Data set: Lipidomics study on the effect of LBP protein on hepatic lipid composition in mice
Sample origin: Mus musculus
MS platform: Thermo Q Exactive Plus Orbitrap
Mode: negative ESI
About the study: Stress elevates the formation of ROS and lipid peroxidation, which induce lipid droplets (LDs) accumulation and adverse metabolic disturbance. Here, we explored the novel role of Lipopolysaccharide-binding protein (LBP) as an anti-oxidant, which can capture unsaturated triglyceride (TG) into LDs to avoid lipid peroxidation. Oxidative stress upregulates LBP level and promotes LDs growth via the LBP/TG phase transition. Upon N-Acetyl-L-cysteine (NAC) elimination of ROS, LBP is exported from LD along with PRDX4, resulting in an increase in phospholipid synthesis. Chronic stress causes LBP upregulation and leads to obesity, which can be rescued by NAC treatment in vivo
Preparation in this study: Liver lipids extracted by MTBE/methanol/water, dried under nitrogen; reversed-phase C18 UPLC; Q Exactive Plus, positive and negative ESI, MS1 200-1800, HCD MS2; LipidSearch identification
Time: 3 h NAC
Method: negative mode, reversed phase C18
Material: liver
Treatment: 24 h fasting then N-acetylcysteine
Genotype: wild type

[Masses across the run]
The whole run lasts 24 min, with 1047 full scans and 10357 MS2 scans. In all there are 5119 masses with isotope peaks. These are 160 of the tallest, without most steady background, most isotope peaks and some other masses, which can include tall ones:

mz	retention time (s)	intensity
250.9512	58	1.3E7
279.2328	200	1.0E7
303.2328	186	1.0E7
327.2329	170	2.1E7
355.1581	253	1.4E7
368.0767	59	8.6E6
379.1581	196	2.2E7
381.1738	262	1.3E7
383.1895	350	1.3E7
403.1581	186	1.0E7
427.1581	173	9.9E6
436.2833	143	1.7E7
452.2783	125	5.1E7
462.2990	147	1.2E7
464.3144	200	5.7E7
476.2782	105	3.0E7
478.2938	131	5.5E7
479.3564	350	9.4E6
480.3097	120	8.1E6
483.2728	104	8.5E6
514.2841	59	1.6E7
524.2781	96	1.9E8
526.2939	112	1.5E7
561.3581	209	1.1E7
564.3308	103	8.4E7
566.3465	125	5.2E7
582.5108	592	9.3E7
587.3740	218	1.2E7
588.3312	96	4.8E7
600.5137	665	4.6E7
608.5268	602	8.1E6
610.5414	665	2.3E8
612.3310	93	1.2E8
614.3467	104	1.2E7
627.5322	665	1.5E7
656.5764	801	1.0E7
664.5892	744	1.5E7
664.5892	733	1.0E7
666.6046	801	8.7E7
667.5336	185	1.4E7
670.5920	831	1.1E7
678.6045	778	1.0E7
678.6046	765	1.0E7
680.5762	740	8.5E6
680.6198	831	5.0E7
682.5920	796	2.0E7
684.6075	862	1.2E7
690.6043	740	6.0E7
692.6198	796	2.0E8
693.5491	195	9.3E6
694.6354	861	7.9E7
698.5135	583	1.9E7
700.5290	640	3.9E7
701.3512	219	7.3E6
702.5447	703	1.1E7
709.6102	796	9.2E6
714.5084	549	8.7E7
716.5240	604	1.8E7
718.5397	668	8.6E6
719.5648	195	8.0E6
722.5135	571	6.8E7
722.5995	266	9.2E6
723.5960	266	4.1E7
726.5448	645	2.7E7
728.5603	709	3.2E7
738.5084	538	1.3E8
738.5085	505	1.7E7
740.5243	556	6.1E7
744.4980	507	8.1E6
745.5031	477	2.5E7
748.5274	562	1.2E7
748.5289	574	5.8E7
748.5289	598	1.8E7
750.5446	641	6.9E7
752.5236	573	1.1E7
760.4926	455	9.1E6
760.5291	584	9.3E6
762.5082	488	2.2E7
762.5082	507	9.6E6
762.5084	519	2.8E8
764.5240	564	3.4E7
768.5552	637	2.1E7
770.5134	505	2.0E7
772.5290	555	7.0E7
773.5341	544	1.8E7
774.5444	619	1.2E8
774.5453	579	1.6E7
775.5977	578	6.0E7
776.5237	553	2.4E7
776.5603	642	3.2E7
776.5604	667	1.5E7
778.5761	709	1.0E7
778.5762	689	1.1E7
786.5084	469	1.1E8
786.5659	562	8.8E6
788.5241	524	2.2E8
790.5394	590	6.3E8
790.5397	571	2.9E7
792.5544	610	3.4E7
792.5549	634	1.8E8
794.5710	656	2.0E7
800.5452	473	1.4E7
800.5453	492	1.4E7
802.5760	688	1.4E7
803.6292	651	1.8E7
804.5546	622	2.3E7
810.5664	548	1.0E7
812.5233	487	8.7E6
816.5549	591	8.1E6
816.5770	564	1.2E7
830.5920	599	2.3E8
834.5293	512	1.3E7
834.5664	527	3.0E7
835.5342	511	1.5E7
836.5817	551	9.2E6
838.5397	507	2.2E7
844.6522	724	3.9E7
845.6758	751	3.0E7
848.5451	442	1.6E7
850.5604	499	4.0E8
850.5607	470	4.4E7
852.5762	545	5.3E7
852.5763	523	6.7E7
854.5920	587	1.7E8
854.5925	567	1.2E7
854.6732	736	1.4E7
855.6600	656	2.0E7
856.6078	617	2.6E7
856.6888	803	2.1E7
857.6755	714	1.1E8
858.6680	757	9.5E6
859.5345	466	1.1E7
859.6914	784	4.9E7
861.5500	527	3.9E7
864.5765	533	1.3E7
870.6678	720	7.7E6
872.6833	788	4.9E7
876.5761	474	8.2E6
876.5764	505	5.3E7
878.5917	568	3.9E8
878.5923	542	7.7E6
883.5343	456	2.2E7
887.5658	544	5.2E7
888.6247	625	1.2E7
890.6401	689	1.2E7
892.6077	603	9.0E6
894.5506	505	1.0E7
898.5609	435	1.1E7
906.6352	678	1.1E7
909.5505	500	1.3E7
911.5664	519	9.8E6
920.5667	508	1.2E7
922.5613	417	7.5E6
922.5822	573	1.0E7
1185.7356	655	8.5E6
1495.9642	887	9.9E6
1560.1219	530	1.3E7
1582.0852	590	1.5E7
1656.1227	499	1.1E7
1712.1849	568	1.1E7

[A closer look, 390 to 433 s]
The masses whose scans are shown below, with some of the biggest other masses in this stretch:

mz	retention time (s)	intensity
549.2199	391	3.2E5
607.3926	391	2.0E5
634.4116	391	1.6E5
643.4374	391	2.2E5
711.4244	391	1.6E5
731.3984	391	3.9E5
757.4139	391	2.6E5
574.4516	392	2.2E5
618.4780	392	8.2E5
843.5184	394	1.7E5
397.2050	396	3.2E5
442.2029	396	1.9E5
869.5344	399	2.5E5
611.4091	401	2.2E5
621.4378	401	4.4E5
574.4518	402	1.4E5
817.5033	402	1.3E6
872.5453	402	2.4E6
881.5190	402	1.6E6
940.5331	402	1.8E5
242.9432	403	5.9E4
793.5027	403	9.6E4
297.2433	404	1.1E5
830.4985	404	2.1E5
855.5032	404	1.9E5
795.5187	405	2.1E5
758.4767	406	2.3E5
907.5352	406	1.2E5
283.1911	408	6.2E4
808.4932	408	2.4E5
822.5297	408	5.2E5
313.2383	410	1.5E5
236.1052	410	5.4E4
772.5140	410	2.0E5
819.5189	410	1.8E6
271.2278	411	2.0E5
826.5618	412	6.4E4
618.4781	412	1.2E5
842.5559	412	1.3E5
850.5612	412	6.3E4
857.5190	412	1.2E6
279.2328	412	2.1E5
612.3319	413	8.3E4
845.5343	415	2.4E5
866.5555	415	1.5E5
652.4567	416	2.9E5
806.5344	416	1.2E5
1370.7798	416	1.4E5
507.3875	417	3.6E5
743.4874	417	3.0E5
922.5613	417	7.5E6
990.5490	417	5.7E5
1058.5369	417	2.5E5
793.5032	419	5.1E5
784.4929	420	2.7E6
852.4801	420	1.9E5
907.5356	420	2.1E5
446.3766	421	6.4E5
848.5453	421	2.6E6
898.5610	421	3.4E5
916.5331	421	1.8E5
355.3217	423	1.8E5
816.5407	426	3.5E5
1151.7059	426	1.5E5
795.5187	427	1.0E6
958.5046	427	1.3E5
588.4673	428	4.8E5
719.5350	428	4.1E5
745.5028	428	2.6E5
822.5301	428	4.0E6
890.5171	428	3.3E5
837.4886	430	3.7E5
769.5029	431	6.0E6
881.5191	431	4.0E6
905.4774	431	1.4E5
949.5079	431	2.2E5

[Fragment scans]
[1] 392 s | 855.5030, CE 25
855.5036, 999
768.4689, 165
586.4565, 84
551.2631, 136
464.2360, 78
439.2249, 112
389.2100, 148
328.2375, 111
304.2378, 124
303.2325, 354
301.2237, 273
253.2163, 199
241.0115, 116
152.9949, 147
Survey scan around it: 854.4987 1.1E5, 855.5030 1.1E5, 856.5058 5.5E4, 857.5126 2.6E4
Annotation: Lipid: PI 16:1_20:4 (C45H77O13P, [M-H]-).
Peaks:
- 152.9949 = C3H6O5P-
- 241.0115 = C6H10O8P-
- 253.2163 = C16H29O2-
- 303.2325 = C20H31O2-
- 389.2100 = C19H34O6P-
- 439.2249 = C23H36O6P-
- 464.2360 = C32H32O3-•
- 551.2631 = C25H44O11P-
- 855.5036 = C45H76O13P- (precursor)

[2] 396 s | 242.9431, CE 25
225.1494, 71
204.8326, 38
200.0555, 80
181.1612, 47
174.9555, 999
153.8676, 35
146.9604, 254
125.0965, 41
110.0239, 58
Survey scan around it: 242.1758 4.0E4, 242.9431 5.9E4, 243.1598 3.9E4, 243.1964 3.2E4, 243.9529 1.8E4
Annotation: Likely inorganic or metal-containing ion. This scan alone may not settle the call. The spectrum may be mixed.

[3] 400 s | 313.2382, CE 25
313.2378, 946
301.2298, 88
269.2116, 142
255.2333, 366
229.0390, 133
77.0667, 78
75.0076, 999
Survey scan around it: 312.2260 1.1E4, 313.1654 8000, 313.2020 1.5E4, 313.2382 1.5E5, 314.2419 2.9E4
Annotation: Likely formula C18H34O4 ([M-H]-, ion C18H33O4-).

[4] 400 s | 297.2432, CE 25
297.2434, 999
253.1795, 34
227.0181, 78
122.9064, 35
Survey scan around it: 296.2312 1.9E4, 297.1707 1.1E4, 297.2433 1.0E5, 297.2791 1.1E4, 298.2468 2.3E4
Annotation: Ion formula probably C18H33O3-. This scan alone may not settle the call.

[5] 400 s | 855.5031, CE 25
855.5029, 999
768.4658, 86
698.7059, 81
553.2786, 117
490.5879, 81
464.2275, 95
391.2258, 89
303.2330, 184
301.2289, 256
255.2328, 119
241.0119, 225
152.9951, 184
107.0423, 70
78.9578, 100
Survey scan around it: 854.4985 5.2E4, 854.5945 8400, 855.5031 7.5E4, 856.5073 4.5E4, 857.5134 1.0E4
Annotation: The ion is C45H76O13P-.
Peaks:
- 152.9951 = C3H6O5P-
- 241.0119 = C6H10O8P-
- 255.2328 = C16H31O2-
- 303.2330 = C20H31O2-
- 391.2258 = C19H36O6P-
- 553.2786 = C25H46O11P-
- 855.5029 = C45H76O13P- (precursor)

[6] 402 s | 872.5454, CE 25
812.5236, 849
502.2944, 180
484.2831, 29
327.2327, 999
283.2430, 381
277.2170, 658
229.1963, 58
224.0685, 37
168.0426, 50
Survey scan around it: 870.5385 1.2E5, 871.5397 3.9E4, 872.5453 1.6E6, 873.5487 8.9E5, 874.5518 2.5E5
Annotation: PC 18:3_22:6, C48H78NO8P, [M+HCOO]-; phosphatidylcholine by its class-specific fragments.
Peaks:
- 168.0426 = C4H11NO4P-
- 229.1963 = C17H25-
- 277.2170 = C18H29O2-
- 283.2430 = C21H31-
- 327.2327 = C22H31O2-
- 812.5236 = C47H75NO8P- (loss of C2H4O2)

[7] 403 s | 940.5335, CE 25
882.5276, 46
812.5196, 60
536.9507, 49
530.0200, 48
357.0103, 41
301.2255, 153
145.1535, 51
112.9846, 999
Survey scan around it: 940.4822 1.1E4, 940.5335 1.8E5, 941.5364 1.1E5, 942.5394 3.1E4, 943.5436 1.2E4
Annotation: Comes out with scan 6, and the two masses fit one molecule, C48H78NO8P, as [M+HCOO]- there and [M+HCOO+HCOONa]- here. The ion is then C50H80NNaO12P-.
Peaks:
- 112.9846 = C2H2NaO4-
- 812.5196 = C45H76NNaO8P-

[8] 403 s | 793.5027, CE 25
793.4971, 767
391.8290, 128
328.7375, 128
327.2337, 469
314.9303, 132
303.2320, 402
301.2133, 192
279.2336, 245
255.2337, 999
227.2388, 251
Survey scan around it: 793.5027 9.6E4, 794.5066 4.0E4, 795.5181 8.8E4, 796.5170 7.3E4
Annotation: The ion is C44H74O10P-.

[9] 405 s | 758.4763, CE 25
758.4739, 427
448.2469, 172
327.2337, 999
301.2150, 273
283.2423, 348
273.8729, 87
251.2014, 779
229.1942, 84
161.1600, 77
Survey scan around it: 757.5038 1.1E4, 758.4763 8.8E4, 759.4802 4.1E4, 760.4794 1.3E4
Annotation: Tentatively the lipid PE 38:8 (C43H70NO8P, [M-H]-).
Peaks:
- 251.2014 = C16H27O2-
- 283.2423 = C21H31-
- 448.2469 = C21H39NO7P-
- 758.4739 = C43H69NO8P- (precursor)

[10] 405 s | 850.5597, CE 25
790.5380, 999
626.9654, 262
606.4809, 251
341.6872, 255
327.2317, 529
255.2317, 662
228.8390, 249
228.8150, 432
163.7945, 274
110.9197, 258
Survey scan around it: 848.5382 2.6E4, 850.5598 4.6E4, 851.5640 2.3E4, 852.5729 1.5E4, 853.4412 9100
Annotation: Level 3: PC 16:0_22:6 | C46H80NO8P | [M+HCOO]-.
Peaks:
- 327.2317 = C22H31O2-
- 790.5380 = C45H77NO8P- (loss of C2H4O2)

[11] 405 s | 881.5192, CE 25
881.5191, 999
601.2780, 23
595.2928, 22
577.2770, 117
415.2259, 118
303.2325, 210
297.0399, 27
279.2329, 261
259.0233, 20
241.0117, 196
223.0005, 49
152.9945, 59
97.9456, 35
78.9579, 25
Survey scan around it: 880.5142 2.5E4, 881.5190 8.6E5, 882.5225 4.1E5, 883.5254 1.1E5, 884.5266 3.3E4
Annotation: phosphatidylinositol; PI 18:2_20:4; C47H79O13P; [M-H]-.
Peaks:
- 223.0005 = C6H8O7P-
- 241.0117 = C6H10O8P-
- 279.2329 = C18H31O2-
- 297.0399 = C16H9O6-
- 303.2325 = C20H31O2-
- 415.2259 = C21H36O6P-
- 577.2770 = C27H46O11P-
- 601.2780 = C29H46O11P-
- 881.5191 = C47H78O13P- (precursor)

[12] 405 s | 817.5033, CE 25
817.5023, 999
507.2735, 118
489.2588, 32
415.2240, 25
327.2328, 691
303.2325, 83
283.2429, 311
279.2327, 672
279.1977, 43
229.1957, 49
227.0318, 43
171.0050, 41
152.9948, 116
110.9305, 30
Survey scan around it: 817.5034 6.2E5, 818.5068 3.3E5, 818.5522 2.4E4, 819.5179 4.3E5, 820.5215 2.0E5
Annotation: phosphatidylglycerol (or its isomer BMP); PG 18:2_22:6; C46H75O10P; [M-H]-.
Peaks:
- 152.9948 = C3H6O5P-
- 227.0318 = C6H12O7P-
- 229.1957 = C17H25-
- 279.2327 = C18H31O2-
- 283.2429 = C21H31-
- 303.2325 = C20H31O2-
- 327.2328 = C22H31O2-
- 817.5023 = C46H74O10P- (precursor)

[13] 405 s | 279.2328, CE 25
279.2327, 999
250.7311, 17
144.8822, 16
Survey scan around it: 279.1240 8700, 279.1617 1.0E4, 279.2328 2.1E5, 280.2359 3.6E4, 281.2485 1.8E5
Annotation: The ion is C18H31O2-. Possibly formed in the source.

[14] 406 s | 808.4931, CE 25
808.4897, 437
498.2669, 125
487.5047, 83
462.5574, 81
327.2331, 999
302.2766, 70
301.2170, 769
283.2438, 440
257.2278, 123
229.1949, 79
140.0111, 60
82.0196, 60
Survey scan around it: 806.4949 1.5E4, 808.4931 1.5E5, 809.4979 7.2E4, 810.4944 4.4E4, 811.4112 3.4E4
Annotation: Level 3: PE 20:5_22:6 | C47H72NO8P | [M-H]-.
Peaks:
- 140.0111 = C2H7NO4P-
- 257.2278 = C19H29-
- 283.2438 = C21H31-
- 301.2170 = C20H29O2-
- 327.2331 = C22H31O2-
- 808.4897 = C47H71NO8P- (precursor)

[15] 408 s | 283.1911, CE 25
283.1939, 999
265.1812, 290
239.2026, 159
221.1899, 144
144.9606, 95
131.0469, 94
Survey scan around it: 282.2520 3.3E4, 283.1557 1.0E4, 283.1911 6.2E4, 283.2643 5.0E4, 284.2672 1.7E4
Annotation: Ion formula probably C16H27O4-. The spectrum may be mixed.

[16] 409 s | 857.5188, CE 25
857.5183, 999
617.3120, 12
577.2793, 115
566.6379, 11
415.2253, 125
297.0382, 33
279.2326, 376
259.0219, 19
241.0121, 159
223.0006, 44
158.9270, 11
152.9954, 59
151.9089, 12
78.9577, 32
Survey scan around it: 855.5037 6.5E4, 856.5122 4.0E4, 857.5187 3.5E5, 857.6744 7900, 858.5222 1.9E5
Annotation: The fragments point to phosphatidylinositol: PI 18:2_18:2, C45H79O13P, [M-H]-.
Peaks:
- 152.9954 = C3H6O5P-
- 223.0006 = C6H8O7P-
- 241.0121 = C6H10O8P-
- 259.0219 = C6H12O9P-
- 279.2326 = C18H31O2-
- 297.0382 = C9H14O9P-
- 415.2253 = C21H36O6P-
- 577.2793 = C27H46O11P-
- 857.5183 = C45H78O13P- (precursor)

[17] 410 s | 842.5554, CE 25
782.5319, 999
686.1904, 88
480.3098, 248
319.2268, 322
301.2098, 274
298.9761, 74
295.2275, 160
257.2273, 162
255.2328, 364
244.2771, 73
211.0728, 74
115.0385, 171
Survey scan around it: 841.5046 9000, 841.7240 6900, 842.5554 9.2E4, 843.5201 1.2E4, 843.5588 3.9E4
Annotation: [M+HCOO]- of PC 36:4;O, C44H80NO9P.
Peaks:
- 255.2328 = C16H31O2-
- 257.2273 = C19H29-
- 295.2275 = C18H31O3-
- 319.2268 = C20H31O3-
- 480.3098 = C23H47NO7P-
- 782.5319 = C43H77NO9P- (loss of C2H4O2)

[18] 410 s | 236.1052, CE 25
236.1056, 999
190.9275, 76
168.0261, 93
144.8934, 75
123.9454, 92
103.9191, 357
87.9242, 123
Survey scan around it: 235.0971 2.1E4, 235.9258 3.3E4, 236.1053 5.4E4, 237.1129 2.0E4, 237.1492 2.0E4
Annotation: Likely inorganic or metal-containing ion.

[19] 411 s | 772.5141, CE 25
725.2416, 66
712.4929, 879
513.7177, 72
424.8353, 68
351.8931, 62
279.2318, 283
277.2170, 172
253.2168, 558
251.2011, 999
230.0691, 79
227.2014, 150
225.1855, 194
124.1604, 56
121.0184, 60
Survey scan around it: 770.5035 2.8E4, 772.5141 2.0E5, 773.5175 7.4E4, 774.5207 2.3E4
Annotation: Level 3: PC 32:3 | C40H74NO8P | [M+HCOO]-.
Peaks:
- 225.1855 = C14H25O2-
- 227.2014 = C14H27O2-
- 251.2011 = C16H27O2-
- 253.2168 = C16H29O2-
- 277.2170 = C18H29O2-
- 279.2318 = C18H31O2-
- 712.4929 = C39H71NO8P- (loss of C2H4O2)

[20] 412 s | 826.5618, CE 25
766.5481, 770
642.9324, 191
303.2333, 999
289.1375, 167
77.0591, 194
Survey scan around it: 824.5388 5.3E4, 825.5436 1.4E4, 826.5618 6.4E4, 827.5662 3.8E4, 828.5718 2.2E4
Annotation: Ion formula probably C45H81NO10P-.

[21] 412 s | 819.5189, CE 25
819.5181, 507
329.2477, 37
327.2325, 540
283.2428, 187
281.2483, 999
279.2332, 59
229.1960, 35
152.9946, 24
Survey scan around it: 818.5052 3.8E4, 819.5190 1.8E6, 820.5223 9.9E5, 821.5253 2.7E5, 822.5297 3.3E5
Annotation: Level 3: PG 18:1_22:6 | C46H77O10P | [M-H]-. Double-bond positions are not determined.
Peaks:
- 279.2332 = C18H31O2-
- 281.2483 = C18H33O2-
- 283.2428 = C21H31-
- 327.2325 = C22H31O2-
- 819.5181 = C46H76O10P- (precursor)

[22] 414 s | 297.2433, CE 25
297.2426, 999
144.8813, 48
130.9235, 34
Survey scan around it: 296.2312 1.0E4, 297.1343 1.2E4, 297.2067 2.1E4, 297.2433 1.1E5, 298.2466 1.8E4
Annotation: Ion formula probably C18H33O3-. This scan alone may not settle the call.

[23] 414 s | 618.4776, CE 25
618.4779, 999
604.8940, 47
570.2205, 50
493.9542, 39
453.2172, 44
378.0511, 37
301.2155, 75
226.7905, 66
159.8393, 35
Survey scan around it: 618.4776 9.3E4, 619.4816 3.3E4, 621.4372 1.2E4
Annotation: Ion formula probably C34H68NO6S-. This scan alone may not settle the call.

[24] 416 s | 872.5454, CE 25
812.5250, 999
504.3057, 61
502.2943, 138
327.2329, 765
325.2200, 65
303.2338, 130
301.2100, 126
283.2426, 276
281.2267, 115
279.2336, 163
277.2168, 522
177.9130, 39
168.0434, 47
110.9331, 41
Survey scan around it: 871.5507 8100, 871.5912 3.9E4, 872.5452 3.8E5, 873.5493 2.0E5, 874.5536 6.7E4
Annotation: [M+HCOO]- of PC 18:3_22:6, C48H78NO8P (rule-based lipid annotation). Double-bond positions are not determined.
Peaks:
- 168.0434 = C4H11NO4P-
- 277.2168 = C18H29O2-
- 279.2336 = C18H31O2-
- 281.2267 = C21H29-
- 283.2426 = C21H31-
- 327.2329 = C22H31O2-
- 502.2943 = C25H45NO7P-
- 812.5250 = C47H75NO8P- (loss of C2H4O2)

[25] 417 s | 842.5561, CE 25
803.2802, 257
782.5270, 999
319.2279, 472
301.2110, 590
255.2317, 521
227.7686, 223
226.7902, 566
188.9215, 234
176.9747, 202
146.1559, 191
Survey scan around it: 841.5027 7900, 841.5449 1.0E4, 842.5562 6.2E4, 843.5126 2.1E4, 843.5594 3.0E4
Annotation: Ion formula probably C45H81NO11P-.

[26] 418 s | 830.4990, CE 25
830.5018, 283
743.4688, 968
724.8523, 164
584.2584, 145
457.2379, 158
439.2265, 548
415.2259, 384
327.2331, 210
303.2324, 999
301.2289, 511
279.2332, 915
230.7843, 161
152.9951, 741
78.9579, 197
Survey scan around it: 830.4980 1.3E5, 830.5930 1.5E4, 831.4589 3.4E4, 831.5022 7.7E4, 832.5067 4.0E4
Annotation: [M-H]- of PS 20:4_20:4, C46H74NO10P (rule-based lipid annotation).
Peaks:
- 152.9951 = C3H6O5P-
- 279.2332 = C18H31O2-
- 303.2324 = C20H31O2-
- 327.2331 = C22H31O2-
- 415.2259 = C21H36O6P-
- 439.2265 = C30H31O3-
- 457.2379 = C26H36NO4P-•
- 830.5018 = C46H73NO10P- (precursor)

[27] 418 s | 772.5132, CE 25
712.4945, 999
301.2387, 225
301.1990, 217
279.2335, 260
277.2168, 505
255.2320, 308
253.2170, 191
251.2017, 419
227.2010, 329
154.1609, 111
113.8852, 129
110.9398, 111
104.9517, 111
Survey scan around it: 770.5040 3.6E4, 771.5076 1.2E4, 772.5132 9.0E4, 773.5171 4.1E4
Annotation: [M+HCOO]- of PC 32:3, C40H74NO8P (rule-based lipid annotation). Only the total of carbons and double bonds is known.
Peaks:
- 154.1609 = C10H20N-
- 227.2010 = C14H27O2-
- 251.2017 = C16H27O2-
- 253.2170 = C16H29O2-
- 255.2320 = C16H31O2-
- 277.2168 = C18H29O2-
- 279.2335 = C18H31O2-
- 301.2387 = C17H33O4-

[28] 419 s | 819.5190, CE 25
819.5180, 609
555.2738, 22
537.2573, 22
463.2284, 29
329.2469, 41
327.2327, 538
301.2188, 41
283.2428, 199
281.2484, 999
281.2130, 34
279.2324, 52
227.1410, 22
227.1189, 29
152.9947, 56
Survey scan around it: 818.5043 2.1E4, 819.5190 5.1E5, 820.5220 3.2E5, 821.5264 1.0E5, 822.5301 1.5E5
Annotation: Lipid: PG 18:1_22:6 (C46H77O10P, [M-H]-). Chain lengths come from the fragments; sn-positions and double-bond positions are open.
Peaks:
- 152.9947 = C3H6O5P-
- 279.2324 = C18H31O2-
- 281.2484 = C18H33O2-
- 283.2428 = C21H31-
- 327.2327 = C22H31O2-
- 819.5180 = C46H76O10P- (precursor)

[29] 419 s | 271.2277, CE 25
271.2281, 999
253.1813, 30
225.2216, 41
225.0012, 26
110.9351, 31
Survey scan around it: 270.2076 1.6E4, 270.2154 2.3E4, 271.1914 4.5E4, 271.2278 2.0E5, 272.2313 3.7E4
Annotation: Ion formula probably C16H31O3-.

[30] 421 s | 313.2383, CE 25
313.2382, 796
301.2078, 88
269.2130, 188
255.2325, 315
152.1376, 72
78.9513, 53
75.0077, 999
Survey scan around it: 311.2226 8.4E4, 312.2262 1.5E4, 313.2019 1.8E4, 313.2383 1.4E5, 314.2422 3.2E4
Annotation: Likely formula C18H34O4 ([M-H]-, ion C18H33O4-).

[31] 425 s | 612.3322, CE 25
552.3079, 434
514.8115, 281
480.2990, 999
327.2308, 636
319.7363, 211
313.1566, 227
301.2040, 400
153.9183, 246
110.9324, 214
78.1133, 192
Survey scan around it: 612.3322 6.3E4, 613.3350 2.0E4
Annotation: lysophosphatidylcholine; LPC 22:6; C30H50NO7P; [M+HCOO]-.
Peaks:
- 301.2040 = C19H27NO2-•
- 313.1566 = C16H26O4P-
- 327.2308 = C15H36O5P-
- 552.3079 = C29H47NO7P- (loss of C2H4O2)

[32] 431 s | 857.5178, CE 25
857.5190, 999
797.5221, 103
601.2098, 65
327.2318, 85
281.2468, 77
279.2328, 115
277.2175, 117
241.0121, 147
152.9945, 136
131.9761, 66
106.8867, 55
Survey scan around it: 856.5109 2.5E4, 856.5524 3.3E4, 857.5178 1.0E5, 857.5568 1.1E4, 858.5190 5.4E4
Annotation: [M-H]- of PI 36:4, C45H79O13P (rule-based lipid annotation).
Peaks:
- 241.0121 = C6H10O8P-
- 277.2175 = C18H29O2-
- 279.2328 = C18H31O2-
- 327.2318 = C22H31O2-
- 857.5190 = C45H78O13P- (precursor)

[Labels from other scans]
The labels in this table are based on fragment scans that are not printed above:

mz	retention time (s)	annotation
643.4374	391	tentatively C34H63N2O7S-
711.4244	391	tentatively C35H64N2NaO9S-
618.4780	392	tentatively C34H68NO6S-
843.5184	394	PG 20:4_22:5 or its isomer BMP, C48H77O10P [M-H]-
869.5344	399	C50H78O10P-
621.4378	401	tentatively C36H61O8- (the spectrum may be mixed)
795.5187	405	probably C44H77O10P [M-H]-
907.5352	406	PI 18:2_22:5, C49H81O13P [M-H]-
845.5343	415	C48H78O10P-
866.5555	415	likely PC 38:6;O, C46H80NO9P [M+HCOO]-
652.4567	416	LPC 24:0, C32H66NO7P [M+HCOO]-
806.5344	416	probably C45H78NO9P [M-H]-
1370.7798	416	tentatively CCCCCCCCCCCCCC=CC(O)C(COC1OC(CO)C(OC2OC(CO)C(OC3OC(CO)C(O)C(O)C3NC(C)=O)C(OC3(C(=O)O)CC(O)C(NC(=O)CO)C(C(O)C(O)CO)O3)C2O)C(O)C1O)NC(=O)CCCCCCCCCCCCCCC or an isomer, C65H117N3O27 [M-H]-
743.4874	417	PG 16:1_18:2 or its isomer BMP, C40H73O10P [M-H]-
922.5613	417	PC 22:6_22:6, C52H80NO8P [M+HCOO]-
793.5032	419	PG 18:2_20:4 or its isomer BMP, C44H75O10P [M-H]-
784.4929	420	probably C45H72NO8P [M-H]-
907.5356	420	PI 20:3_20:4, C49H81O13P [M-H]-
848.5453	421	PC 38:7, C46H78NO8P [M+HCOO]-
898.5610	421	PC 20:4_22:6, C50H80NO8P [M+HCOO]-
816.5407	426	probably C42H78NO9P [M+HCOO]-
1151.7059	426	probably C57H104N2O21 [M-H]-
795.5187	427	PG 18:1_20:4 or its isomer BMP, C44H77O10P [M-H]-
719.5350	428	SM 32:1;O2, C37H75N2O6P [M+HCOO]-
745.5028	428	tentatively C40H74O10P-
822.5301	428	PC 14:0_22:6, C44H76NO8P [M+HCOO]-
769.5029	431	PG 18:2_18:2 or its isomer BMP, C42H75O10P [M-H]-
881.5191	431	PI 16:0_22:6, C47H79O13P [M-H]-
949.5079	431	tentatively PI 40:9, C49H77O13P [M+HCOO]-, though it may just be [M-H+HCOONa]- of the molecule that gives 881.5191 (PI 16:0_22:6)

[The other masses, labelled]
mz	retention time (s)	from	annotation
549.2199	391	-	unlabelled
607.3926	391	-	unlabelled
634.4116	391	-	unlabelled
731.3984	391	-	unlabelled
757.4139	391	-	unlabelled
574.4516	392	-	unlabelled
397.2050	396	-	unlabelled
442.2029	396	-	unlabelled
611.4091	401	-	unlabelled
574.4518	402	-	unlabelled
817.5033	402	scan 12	PG 18:2_22:6 or its isomer BMP, C46H75O10P [M-H]-
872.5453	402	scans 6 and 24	PC 18:3_22:6, C48H78NO8P [M+HCOO]-
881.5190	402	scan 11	PI 18:2_20:4, C47H79O13P [M-H]-
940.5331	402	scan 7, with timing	probably [M+HCOO+HCOONa]- of the molecule that gives 872.5453 (PC 18:3_22:6)
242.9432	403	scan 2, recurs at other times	probably an inorganic or metal-containing ion (perhaps background, or a peak's tail)
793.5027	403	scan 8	probably C44H74O10P-
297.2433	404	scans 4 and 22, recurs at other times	tentatively C18H33O3- (perhaps background, or a peak's tail)
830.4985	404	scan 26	PS 20:4_20:4, C46H74NO10P [M-H]-
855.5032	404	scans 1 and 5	PI 16:1_20:4, C45H77O13P [M-H]-
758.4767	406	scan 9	tentatively PE 38:8, C43H70NO8P [M-H]-
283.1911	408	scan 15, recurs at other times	tentatively C16H27O4- (the spectrum may be mixed) (perhaps background, or a peak's tail)
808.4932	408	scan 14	PE 20:5_22:6, C47H72NO8P [M-H]-
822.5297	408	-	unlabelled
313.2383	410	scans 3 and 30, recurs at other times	probably C18H34O4 [M-H]- (perhaps background, or a peak's tail)
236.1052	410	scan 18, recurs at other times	probably an inorganic or metal-containing ion (perhaps background, or a peak's tail)
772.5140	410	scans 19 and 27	PC 32:3, C40H74NO8P [M+HCOO]-
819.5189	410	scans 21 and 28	PG 18:1_22:6 or its isomer BMP, C46H77O10P [M-H]-
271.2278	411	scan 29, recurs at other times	tentatively C16H31O3- (perhaps background, or a peak's tail)
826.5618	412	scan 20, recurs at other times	tentatively C45H81NO10P- (perhaps background, or a peak's tail)
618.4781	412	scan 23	tentatively C34H68NO6S-
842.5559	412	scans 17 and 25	PC 36:4;O, C44H80NO9P [M+HCOO]-
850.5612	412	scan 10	PC 16:0_22:6, C46H80NO8P [M+HCOO]-
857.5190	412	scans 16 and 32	PI 18:2_18:2, C45H79O13P [M-H]-
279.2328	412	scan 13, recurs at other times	probably C18H31O2- (perhaps background, or a peak's tail)
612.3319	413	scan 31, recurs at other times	LPC 22:6, C30H50NO7P [M+HCOO]- (perhaps background, or a peak's tail)
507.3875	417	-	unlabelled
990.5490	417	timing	probably [M+HCOO+HCOONa]- of the molecule that gives 922.5613 (PC 22:6_22:6)
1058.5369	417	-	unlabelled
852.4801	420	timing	probably [M-H+HCOONa]- of the molecule that gives 784.4929 (C45H72NO8P)
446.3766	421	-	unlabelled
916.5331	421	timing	probably [M+HCOO+HCOONa]- of the molecule that gives 848.5453 (PC 38:7)
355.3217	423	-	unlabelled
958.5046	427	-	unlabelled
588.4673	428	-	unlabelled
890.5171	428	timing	probably [M+HCOO+HCOONa]- of the molecule that gives 822.5301 (PC 14:0_22:6)
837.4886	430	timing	probably [M-H+HCOONa]- of the molecule that gives 769.5029 (PG 18:2_18:2 or its isomer BMP)
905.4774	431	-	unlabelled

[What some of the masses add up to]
- At 402 s, 2 masses probably come from one molecule, PC 18:3_22:6 (C48H78NO8P): 872.5453 [M+HCOO]- and 940.5331 [M+HCOO+HCOONa]-.
- At 417 s, 2 masses probably come from one molecule, PC 22:6_22:6 (C52H80NO8P): 922.5613 [M+HCOO]- and 990.5490 [M+HCOO+HCOONa]-.
- At 420 s, 2 masses probably come from one molecule, C45H72NO8P: 784.4929 [M-H]- and 852.4801 [M-H+HCOONa]-.
- At 421 s, 2 masses probably come from one molecule, PC 38:7 (C46H78NO8P): 848.5453 [M+HCOO]- and 916.5331 [M+HCOO+HCOONa]-.
- At 428 s, 2 masses probably come from one molecule, PC 14:0_22:6 (C44H76NO8P): 822.5301 [M+HCOO]- and 890.5171 [M+HCOO+HCOONa]-.
- At 431 s, 2 masses probably come from one molecule, PG 18:2_18:2 or its isomer BMP (C42H75O10P): 769.5029 [M-H]- and 837.4886 [M-H+HCOONa]-.